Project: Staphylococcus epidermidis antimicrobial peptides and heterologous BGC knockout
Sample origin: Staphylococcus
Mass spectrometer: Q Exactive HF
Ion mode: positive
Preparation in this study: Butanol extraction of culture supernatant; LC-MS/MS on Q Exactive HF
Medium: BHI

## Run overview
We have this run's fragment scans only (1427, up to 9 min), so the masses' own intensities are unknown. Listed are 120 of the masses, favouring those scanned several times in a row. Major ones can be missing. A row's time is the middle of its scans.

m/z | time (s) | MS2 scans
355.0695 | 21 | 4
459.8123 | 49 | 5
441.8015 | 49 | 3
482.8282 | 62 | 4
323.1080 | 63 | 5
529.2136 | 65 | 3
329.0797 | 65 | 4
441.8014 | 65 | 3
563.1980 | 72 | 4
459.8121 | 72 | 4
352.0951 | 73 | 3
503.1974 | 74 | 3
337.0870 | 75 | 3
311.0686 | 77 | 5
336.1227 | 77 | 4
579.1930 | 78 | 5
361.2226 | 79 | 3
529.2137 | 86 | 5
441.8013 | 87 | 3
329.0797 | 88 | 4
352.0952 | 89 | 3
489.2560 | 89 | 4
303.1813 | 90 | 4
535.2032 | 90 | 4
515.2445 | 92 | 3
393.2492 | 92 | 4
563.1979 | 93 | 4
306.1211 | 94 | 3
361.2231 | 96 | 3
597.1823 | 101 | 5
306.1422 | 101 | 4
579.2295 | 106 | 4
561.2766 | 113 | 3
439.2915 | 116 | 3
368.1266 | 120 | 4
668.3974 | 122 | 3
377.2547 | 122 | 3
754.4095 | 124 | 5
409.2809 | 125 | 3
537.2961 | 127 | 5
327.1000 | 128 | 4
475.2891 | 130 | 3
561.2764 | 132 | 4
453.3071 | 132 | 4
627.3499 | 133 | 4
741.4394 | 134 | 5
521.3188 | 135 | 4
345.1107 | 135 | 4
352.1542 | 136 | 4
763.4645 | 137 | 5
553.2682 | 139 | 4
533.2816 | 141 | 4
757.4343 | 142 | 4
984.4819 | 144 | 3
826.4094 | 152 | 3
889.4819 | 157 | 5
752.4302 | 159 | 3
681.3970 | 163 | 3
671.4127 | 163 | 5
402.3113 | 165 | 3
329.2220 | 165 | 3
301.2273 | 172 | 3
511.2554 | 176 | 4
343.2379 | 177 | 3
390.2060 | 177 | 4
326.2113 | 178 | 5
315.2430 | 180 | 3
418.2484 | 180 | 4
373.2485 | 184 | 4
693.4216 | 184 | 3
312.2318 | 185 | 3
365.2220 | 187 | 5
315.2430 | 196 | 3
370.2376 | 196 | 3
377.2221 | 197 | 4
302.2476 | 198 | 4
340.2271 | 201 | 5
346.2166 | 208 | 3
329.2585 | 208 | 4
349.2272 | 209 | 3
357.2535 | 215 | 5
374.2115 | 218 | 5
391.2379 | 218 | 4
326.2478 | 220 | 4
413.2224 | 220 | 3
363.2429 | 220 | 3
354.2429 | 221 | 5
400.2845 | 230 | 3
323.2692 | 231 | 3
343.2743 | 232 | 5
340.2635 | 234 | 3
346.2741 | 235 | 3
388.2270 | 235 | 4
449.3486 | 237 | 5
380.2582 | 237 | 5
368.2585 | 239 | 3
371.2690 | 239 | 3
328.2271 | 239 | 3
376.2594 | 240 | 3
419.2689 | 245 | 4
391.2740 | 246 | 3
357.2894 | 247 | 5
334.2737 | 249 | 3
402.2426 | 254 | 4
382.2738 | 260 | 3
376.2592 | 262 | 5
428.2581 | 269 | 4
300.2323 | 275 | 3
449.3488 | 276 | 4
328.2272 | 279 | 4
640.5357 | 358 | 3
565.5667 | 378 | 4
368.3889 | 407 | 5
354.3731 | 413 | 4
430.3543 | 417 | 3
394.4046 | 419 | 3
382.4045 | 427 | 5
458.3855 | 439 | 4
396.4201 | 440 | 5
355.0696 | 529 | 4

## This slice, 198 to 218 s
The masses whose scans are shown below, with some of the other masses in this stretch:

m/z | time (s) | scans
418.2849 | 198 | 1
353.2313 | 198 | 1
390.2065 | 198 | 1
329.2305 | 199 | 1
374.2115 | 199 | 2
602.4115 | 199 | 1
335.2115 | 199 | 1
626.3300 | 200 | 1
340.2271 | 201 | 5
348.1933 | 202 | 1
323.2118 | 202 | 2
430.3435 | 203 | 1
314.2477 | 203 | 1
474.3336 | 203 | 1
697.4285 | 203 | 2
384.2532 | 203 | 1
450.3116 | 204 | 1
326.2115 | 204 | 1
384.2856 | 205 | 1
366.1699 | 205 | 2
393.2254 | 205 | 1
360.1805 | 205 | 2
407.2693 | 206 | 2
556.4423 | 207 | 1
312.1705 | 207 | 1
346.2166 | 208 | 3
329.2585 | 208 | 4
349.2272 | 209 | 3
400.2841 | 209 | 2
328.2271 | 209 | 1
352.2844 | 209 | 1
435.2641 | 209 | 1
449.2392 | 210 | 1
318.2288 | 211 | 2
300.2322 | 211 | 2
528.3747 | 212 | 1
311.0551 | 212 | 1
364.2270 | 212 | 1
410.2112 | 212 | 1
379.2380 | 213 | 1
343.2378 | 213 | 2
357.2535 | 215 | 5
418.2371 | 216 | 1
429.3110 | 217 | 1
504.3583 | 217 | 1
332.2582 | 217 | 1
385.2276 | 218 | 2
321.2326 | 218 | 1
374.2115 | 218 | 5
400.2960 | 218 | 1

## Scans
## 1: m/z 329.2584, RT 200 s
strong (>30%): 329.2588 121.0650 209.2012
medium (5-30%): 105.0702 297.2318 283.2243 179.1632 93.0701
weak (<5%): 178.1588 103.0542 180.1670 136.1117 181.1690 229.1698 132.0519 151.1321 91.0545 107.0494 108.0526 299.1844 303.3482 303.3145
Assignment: The ion is C21H33N2O+.
Peaks: 329.2588 precursor; 229.1698 C15H21N2+ (C6H12O lost); 209.2012 C13H25N2+ (C8H8O lost); 178.1588 C12H20N+ (C9H13NO lost); 136.1117 C9H14N+ (C12H19NO lost); 121.0650 C8H9O+; 107.0494 C7H7O+; 105.0702 C8H9+; 103.0542 C8H7+; 93.0701 C7H9+; 91.0545 C7H7+

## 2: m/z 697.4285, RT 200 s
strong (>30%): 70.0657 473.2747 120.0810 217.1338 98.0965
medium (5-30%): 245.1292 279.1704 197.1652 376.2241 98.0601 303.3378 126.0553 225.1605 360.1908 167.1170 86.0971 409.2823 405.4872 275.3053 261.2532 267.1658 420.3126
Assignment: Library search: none. Formula: undetermined. Small ions: 126.0553 C6H8NO2+, 120.0810 C8H10N+, 98.0965 C6H12N+, 98.0601 C5H8NO+, 86.0971 C5H12N+, 70.0657 C4H8N+. Often a marker: 120.0810 (phenylalanine immonium), 70.0657 (proline immonium); isomers are possible.

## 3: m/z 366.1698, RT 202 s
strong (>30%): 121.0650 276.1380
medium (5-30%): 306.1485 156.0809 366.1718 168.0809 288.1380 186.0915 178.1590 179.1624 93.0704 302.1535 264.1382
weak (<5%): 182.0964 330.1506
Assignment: The ion is C22H24NO4+.
Peaks: 366.1718 precursor; 330.1506 C22H20NO2+ (2 H2O lost); 264.1382 C18H18NO+ (C4H6O3 lost); 186.0915 C12H12NO+ (C10H12O3 lost); 182.0964 C13H12N+ (C9H12O4 lost); 168.0809 C12H10N+ (C10H14O4 lost); 156.0809 C11H10N+; 121.0650 C8H9O+; 93.0704 C7H9+

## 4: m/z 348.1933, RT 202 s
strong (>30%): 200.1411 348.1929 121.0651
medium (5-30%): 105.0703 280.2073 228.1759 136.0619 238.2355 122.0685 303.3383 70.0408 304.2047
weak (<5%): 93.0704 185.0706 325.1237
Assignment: The ion is C21H27NNaO2+. Another ion of the same compound would help confirm this.
Peaks: 348.1929 precursor; 304.2047 C20H27NNa+ (CO2 lost); 280.2073 C20H26N+ (CHNaO2 lost); 228.1759 C16H22N+ (C5H5NaO2 lost); 200.1411 C12H19NNa+ (C9H8O2 lost); 121.0651 C8H9O+; 105.0703 C8H9+; 93.0704 C7H9+

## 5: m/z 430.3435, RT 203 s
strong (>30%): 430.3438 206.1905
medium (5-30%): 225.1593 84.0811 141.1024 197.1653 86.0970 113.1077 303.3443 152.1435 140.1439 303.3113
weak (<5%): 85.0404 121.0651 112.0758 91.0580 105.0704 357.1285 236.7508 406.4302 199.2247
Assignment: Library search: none. Formula: undetermined. Small ions: 152.1435 C10H18N+, 141.1024 C7H13N2O+, 140.1439 C9H18N+, 121.0651 C8H9O+, 113.1077 C6H13N2+, 112.0758 C6H10NO+, 105.0704 C8H9+, 86.0970 C5H12N+, 85.0404 C3H5N2O+, 84.0811 C5H10N+. Often a marker: 86.0970 (leucine or isoleucine immonium), 84.0811 (lysine or pipecolate immonium); isomers are possible.

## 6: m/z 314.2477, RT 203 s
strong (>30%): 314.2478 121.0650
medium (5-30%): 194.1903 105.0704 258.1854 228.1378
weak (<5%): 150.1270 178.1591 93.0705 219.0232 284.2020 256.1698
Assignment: Likely formula C21H31NO ([M+H]+, ion C21H32NO+).
Peaks: 314.2478 precursor; 284.2020 C19H26NO+ (C2H6 lost); 258.1854 C17H24NO+ (C4H8 lost); 256.1698 C17H22NO+ (C4H10 lost); 194.1903 C13H24N+ (C8H8O lost); 178.1591 C12H20N+ (C9H12O lost); 121.0650 C8H9O+ (C13H23N lost); 105.0704 C8H9+; 93.0705 C7H9+

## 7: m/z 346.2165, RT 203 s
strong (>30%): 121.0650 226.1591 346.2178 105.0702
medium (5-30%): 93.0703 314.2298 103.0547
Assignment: The ion is C24H28NO+.
Peaks: 346.2178 precursor; 226.1591 C16H20N+ (C8H8O lost); 121.0650 C8H9O+; 105.0702 C8H9+; 103.0547 C8H7+; 93.0703 C7H9+

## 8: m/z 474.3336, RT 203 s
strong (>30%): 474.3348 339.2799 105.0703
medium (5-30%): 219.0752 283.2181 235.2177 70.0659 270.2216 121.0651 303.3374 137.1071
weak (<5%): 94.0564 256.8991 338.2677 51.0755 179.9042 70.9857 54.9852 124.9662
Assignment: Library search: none. Formula: undetermined. Small ions: 121.0651 C8H9O+, 105.0703 C8H9+.

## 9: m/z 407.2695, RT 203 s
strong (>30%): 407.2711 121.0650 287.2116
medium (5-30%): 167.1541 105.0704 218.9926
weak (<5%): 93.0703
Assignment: The ion is C26H35N2O2+.
Peaks: 407.2711 precursor; 287.2116 C18H27N2O+ (C8H8O lost); 167.1541 C10H19N2+; 121.0650 C8H9O+; 105.0704 C8H9+; 93.0703 C7H9+

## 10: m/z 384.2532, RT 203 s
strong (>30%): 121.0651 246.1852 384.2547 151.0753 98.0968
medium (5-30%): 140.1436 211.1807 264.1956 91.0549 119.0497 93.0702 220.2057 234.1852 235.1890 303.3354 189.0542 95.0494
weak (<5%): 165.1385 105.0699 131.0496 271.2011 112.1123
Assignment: The ion is C24H34NO3+.
Peaks: 384.2547 precursor; 264.1956 C16H26NO2+ (C8H8O lost); 246.1852 C16H24NO+ (C8H10O2 lost); 234.1852 C15H24NO+ (C9H10O2 lost); 220.2057 C15H26N+ (C9H8O3 lost); 189.0542 C11H9O3+ (C13H25N lost); 151.0753 C9H11O2+; 140.1436 C9H18N+; 131.0496 C9H7O+; 121.0651 C8H9O+; 119.0497 C8H7O+; 112.1123 C7H14N+; 105.0699 C8H9+; 98.0968 C6H12N+; 95.0494 C6H7O+; 93.0702 C7H9+; 91.0549 C7H7+

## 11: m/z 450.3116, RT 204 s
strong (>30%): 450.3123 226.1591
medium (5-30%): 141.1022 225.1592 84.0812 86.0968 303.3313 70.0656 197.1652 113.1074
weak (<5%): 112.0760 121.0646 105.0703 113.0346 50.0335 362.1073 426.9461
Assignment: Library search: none. Formula: undetermined. Small ions: 141.1022 C7H13N2O+, 121.0646 C8H9O+, 113.1074 C6H13N2+, 113.0346 C4H5N2O2+, 112.0760 C6H10NO+, 105.0703 C8H9+, 86.0968 C5H12N+, 84.0812 C5H10N+, 70.0656 C4H8N+. Often a marker: 86.0968 (leucine or isoleucine immonium), 84.0812 (lysine or pipecolate immonium), 70.0656 (proline immonium); isomers are possible.

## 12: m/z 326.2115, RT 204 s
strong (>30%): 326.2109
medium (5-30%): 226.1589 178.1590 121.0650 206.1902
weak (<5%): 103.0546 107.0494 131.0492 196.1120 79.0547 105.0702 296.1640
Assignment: The ion is C21H28NO2+.
Peaks: 326.2109 precursor; 226.1589 C16H20N+ (C5H8O2 lost); 206.1902 C14H24N+ (C7H4O2 lost); 196.1120 C14H14N+ (C7H14O2 lost); 178.1590 C12H20N+ (C9H8O2 lost); 131.0492 C9H7O+ (C12H21NO lost); 121.0650 C8H9O+; 107.0494 C7H7O+; 105.0702 C8H9+; 103.0546 C8H7+; 79.0547 C6H7+

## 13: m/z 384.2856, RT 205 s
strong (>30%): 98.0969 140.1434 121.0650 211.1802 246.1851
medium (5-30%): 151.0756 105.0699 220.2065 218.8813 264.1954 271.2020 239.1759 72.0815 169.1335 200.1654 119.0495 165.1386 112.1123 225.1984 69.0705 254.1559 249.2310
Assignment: Ion formula probably C20H38N3O4+.
Peaks: 271.2020 C14H27N2O3+ (C6H11NO lost); 239.1759 C13H23N2O2+ (C7H15NO2 lost); 220.2065 C15H26N+ (C5H12N2O4 lost); 211.1802 C12H23N2O+ (C8H15NO3 lost); 200.1654 C11H22NO2+ (C9H16N2O2 lost); 169.1335 C9H17N2O+; 165.1386 C10H17N2+; 151.0756 C9H11O2+; 140.1434 C9H18N+; 121.0650 C8H9O+; 119.0495 C8H7O+; 112.1123 C7H14N+; 105.0699 C8H9+; 98.0969 C6H12N+; 72.0815 C4H10N+; 69.0705 C5H9+

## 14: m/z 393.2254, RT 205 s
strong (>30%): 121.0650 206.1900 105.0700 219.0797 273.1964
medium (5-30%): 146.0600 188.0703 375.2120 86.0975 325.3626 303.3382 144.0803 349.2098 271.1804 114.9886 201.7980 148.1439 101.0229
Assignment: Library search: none. Formula: undetermined. Small ions: 146.0600 C9H8NO+, 121.0650 C8H9O+, 105.0700 C8H9+.

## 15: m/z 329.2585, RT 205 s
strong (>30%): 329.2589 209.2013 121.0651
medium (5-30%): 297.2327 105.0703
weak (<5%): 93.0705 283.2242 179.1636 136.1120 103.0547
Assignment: The ion is C21H33N2O+.
Peaks: 329.2589 precursor; 297.2327 C20H29N2+ (CH4O lost); 209.2013 C13H25N2+ (C8H8O lost); 136.1120 C9H14N+ (C12H19NO lost); 121.0651 C8H9O+; 105.0703 C8H9+; 103.0547 C8H7+; 93.0705 C7H9+

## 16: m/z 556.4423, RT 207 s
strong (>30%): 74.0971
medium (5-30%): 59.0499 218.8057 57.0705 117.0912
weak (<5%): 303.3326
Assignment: Ion formula probably C28H62NO9+. This spectrum alone may not be enough to confirm it.
Peaks: 117.0912 C6H13O2+; 59.0499 C3H7O+; 57.0705 C4H9+

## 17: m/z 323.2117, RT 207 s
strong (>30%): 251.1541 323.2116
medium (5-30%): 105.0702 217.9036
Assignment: The ion is C21H27N2O+.
Peaks: 323.2116 precursor; 251.1541 C17H19N2+ (C4H8O lost); 105.0702 C8H9+

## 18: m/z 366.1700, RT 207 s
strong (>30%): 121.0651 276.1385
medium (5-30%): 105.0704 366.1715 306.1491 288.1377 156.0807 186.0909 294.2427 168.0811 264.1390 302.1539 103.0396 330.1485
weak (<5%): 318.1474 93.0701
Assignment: The ion is C22H24NO4+.
Peaks: 366.1715 precursor; 306.1491 C20H20NO2+ (C2H4O2 lost); 302.1539 C21H20NO+ (CH2O2 + H2O lost); 276.1385 C19H18NO+ (C3H6O3 lost); 264.1390 C18H18NO+ (C4H6O3 lost); 186.0909 C12H12NO+ (C10H12O3 lost); 168.0811 C12H10N+ (C10H14O4 lost); 156.0807 C11H10N+; 121.0651 C8H9O+; 105.0704 C8H9+; 103.0396 C4H7O3+; 93.0701 C7H9+

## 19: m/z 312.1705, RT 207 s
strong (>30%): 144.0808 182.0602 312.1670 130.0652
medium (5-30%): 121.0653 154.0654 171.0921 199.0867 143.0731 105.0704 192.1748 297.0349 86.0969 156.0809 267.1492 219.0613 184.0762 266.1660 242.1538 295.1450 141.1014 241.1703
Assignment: The ion is C18H22N3O2+.
Peaks: 295.1450 C18H19N2O2+ (NH3 lost); 267.1492 C17H19N2O+ (CH3NO lost); 266.1660 C17H20N3+ (CH2O2 lost); 242.1538 C16H20NO+ (C2H2N2O lost); 241.1703 C16H21N2+ (C2HNO2 lost); 199.0867 C12H11N2O+ (C6H11NO lost); 184.0762 C12H10NO+ (C6H12N2O lost); 182.0602 C12H8NO+ (C6H14N2O lost); 171.0921 C11H11N2+ (C7H11NO2 lost); 156.0809 C11H10N+ (C7H12N2O2 lost); 154.0654 C11H8N+ (C7H14N2O2 lost); 144.0808 C10H10N+ (C8H12N2O2 lost); 143.0731 C10H9N+•; 130.0652 C9H8N+ (C9H14N2O2 lost); 121.0653 C8H9O+ (C10H13N3O lost); 105.0704 C8H9+; 86.0969 C5H12N+

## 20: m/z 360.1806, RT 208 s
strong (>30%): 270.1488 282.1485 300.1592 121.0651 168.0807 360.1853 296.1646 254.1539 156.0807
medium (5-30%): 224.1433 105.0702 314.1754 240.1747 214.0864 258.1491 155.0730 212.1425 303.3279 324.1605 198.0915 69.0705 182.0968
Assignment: Likely formula C20H25NO5 ([M+H]+, ion C20H26NO5+).
Peaks: 360.1853 precursor; 324.1605 C20H22NO3+ (2 H2O lost); 314.1754 C19H24NO3+ (CH2O2 lost); 300.1592 C18H22NO3+ (C2H4O2 lost); 296.1646 C19H22NO2+ (CH2O2 + H2O lost); 270.1488 C17H20NO2+ (C3H6O3 lost); 258.1491 C16H20NO2+ (C4H6O3 lost); 254.1539 C17H20NO+ (C3H6O4 lost); 240.1747 C17H22N+ (C3H4O5 lost); 224.1433 C16H18N+ (C4H8O5 lost); 214.0864 C13H12NO2+ (C7H14O3 lost); 198.0915 C13H12NO+ (C7H14O4 lost); 182.0968 C13H12N+ (C7H14O5 lost); 168.0807 C12H10N+ (C8H16O5 lost); 156.0807 C11H10N+; 155.0730 C11H9N+•; 121.0651 C8H9O+; 105.0702 C8H9+; 69.0705 C5H9+

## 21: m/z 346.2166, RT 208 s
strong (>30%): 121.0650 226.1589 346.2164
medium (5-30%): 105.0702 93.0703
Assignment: The ion is C24H28NO+.
Peaks: 346.2164 precursor; 226.1589 C16H20N+ (C8H8O lost); 121.0650 C8H9O+; 105.0702 C8H9+; 93.0703 C7H9+

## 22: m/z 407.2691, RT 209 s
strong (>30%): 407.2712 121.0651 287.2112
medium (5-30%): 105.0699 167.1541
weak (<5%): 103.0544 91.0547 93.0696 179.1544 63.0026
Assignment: The ion is C26H35N2O2+.
Peaks: 407.2712 precursor; 179.1544 C11H19N2+; 167.1541 C10H19N2+; 121.0651 C8H9O+; 105.0699 C8H9+; 103.0544 C8H7+; 93.0696 C7H9+; 91.0547 C7H7+

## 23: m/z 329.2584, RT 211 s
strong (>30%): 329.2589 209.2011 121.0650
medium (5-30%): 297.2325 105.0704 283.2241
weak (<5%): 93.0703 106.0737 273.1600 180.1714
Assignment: The ion is C21H33N2O+.
Peaks: 329.2589 precursor; 297.2325 C20H29N2+ (CH4O lost); 209.2011 C13H25N2+ (C8H8O lost); 121.0650 C8H9O+; 105.0704 C8H9+; 93.0703 C7H9+

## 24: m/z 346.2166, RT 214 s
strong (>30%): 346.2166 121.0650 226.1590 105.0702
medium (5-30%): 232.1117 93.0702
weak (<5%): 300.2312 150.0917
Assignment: The ion is C24H28NO+.
Peaks: 346.2166 precursor; 232.1117 C17H14N+ (C7H14O lost); 226.1590 C16H20N+ (C8H8O lost); 150.0917 C9H12NO+ (C15H16 lost); 121.0650 C8H9O+; 105.0702 C8H9+; 93.0702 C7H9+

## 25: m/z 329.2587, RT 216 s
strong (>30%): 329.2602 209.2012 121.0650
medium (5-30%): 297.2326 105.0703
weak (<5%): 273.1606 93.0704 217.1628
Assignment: The ion is C21H33N2O+.
Peaks: 329.2602 precursor; 297.2326 C20H29N2+ (CH4O lost); 209.2012 C13H25N2+ (C8H8O lost); 121.0650 C8H9O+; 105.0703 C8H9+; 93.0704 C7H9+

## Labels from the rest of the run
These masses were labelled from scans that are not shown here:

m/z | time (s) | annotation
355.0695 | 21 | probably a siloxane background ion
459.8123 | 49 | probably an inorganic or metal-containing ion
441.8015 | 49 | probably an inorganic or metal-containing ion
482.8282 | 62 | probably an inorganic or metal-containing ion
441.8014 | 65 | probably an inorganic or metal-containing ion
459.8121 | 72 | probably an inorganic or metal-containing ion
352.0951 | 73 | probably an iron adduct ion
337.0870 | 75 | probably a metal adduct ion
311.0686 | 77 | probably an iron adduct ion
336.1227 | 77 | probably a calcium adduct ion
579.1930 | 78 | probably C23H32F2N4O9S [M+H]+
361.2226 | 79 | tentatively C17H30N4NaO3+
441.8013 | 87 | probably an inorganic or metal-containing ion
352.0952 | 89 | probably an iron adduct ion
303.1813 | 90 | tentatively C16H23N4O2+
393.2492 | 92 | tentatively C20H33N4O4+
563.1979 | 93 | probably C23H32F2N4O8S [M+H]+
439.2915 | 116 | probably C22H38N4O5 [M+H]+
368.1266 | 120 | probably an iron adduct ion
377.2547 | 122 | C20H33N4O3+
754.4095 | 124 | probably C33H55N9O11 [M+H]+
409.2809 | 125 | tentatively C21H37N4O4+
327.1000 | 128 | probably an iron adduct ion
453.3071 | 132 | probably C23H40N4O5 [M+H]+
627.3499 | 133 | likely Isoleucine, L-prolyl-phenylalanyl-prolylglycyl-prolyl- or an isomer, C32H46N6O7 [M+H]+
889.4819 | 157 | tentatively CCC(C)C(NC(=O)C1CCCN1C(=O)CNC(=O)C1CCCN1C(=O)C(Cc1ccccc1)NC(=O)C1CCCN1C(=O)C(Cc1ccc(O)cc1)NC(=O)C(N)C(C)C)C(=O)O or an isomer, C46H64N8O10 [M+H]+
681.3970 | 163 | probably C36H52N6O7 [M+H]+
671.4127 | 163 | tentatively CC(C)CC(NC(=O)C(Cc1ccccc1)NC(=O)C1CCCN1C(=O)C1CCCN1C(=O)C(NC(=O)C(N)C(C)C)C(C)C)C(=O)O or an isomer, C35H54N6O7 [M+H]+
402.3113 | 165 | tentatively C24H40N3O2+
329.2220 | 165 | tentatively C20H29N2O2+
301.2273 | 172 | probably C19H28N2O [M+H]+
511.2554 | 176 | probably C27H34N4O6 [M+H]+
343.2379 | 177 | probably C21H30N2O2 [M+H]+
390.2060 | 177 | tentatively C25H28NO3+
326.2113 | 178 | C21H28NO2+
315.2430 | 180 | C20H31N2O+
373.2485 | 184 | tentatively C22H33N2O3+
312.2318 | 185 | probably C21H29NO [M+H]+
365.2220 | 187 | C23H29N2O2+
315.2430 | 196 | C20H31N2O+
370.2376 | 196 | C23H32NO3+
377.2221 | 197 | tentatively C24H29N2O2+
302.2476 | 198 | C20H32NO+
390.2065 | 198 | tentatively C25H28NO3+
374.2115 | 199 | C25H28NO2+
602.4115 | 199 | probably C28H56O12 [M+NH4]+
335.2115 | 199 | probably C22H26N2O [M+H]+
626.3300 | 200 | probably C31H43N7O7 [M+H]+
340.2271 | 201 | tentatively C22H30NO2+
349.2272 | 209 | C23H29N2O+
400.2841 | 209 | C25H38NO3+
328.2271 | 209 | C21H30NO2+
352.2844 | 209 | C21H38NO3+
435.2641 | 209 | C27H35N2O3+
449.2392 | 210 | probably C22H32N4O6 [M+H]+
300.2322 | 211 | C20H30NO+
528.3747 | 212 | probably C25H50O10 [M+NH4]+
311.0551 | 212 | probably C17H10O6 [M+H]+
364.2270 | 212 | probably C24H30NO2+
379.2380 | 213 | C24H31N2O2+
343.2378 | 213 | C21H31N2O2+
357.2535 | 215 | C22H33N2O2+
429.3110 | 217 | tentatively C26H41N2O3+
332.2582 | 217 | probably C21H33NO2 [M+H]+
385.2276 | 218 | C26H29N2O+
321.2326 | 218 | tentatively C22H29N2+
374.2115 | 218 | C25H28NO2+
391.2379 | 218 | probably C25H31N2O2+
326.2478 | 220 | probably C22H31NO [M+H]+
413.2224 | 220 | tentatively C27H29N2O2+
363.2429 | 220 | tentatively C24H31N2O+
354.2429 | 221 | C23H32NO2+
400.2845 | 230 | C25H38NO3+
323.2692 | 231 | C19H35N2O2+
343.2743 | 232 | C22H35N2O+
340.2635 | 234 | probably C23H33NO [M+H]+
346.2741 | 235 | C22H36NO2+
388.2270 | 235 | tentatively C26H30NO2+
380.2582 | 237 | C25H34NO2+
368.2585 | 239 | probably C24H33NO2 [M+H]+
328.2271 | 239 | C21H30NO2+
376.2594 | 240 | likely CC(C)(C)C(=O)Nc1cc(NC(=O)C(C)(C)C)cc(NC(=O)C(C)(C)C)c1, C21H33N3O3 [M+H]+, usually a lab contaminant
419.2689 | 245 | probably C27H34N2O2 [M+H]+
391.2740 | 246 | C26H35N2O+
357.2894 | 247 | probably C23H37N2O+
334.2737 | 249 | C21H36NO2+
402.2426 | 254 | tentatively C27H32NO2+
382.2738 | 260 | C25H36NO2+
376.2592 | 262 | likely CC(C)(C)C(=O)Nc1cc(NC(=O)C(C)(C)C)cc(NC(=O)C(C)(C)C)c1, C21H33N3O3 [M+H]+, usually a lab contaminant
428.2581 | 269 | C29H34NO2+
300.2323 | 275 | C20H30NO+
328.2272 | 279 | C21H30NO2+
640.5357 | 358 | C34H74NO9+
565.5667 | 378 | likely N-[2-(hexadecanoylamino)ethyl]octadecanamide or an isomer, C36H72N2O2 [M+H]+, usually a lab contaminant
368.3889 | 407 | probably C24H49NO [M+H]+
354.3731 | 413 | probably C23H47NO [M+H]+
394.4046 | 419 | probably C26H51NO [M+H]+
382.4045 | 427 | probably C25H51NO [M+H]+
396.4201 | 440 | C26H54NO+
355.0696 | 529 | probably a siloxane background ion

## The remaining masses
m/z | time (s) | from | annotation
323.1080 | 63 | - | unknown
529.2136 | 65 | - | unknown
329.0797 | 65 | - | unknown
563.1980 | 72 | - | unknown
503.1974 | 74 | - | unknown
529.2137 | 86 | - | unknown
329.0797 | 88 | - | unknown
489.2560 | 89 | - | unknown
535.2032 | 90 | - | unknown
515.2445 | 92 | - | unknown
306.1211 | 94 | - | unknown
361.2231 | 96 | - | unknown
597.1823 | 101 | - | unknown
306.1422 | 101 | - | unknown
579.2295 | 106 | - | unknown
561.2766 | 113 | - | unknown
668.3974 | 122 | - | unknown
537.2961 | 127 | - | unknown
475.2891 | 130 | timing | probably [M+Na]+ of the molecule that gives 453.3071 (C23H40N4O5)
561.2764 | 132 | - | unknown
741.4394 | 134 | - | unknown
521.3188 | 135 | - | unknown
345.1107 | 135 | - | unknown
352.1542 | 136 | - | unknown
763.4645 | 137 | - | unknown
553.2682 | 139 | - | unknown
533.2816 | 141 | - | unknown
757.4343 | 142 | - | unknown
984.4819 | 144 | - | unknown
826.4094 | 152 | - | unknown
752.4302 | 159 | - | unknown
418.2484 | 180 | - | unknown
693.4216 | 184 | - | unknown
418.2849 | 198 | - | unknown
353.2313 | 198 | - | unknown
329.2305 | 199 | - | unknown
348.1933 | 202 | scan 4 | probably C21H27NNaO2+
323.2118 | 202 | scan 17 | C21H27N2O+
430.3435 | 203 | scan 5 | unknown
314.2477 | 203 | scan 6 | probably C21H31NO [M+H]+
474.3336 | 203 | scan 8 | unknown
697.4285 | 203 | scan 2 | unknown
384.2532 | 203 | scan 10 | C24H34NO3+
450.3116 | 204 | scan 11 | unknown
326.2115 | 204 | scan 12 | C21H28NO2+
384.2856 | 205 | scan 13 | tentatively C20H38N3O4+
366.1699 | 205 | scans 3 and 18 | C22H24NO4+
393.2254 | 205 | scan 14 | unknown
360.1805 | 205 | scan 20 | probably C20H25NO5 [M+H]+
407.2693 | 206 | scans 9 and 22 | C26H35N2O2+
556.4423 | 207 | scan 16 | tentatively C28H62NO9+
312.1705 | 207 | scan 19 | C18H22N3O2+
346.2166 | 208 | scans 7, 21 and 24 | C24H28NO+
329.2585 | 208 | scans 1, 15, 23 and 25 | C21H33N2O+
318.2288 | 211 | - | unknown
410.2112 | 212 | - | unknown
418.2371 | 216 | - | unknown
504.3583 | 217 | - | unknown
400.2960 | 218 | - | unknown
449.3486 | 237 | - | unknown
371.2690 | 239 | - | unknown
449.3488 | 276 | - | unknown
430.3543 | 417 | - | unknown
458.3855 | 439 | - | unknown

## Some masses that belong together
- At 132 s, 2 masses probably come from one molecule, C23H40N4O5: 453.3071 [M+H]+ and 475.2891 [M+Na]+.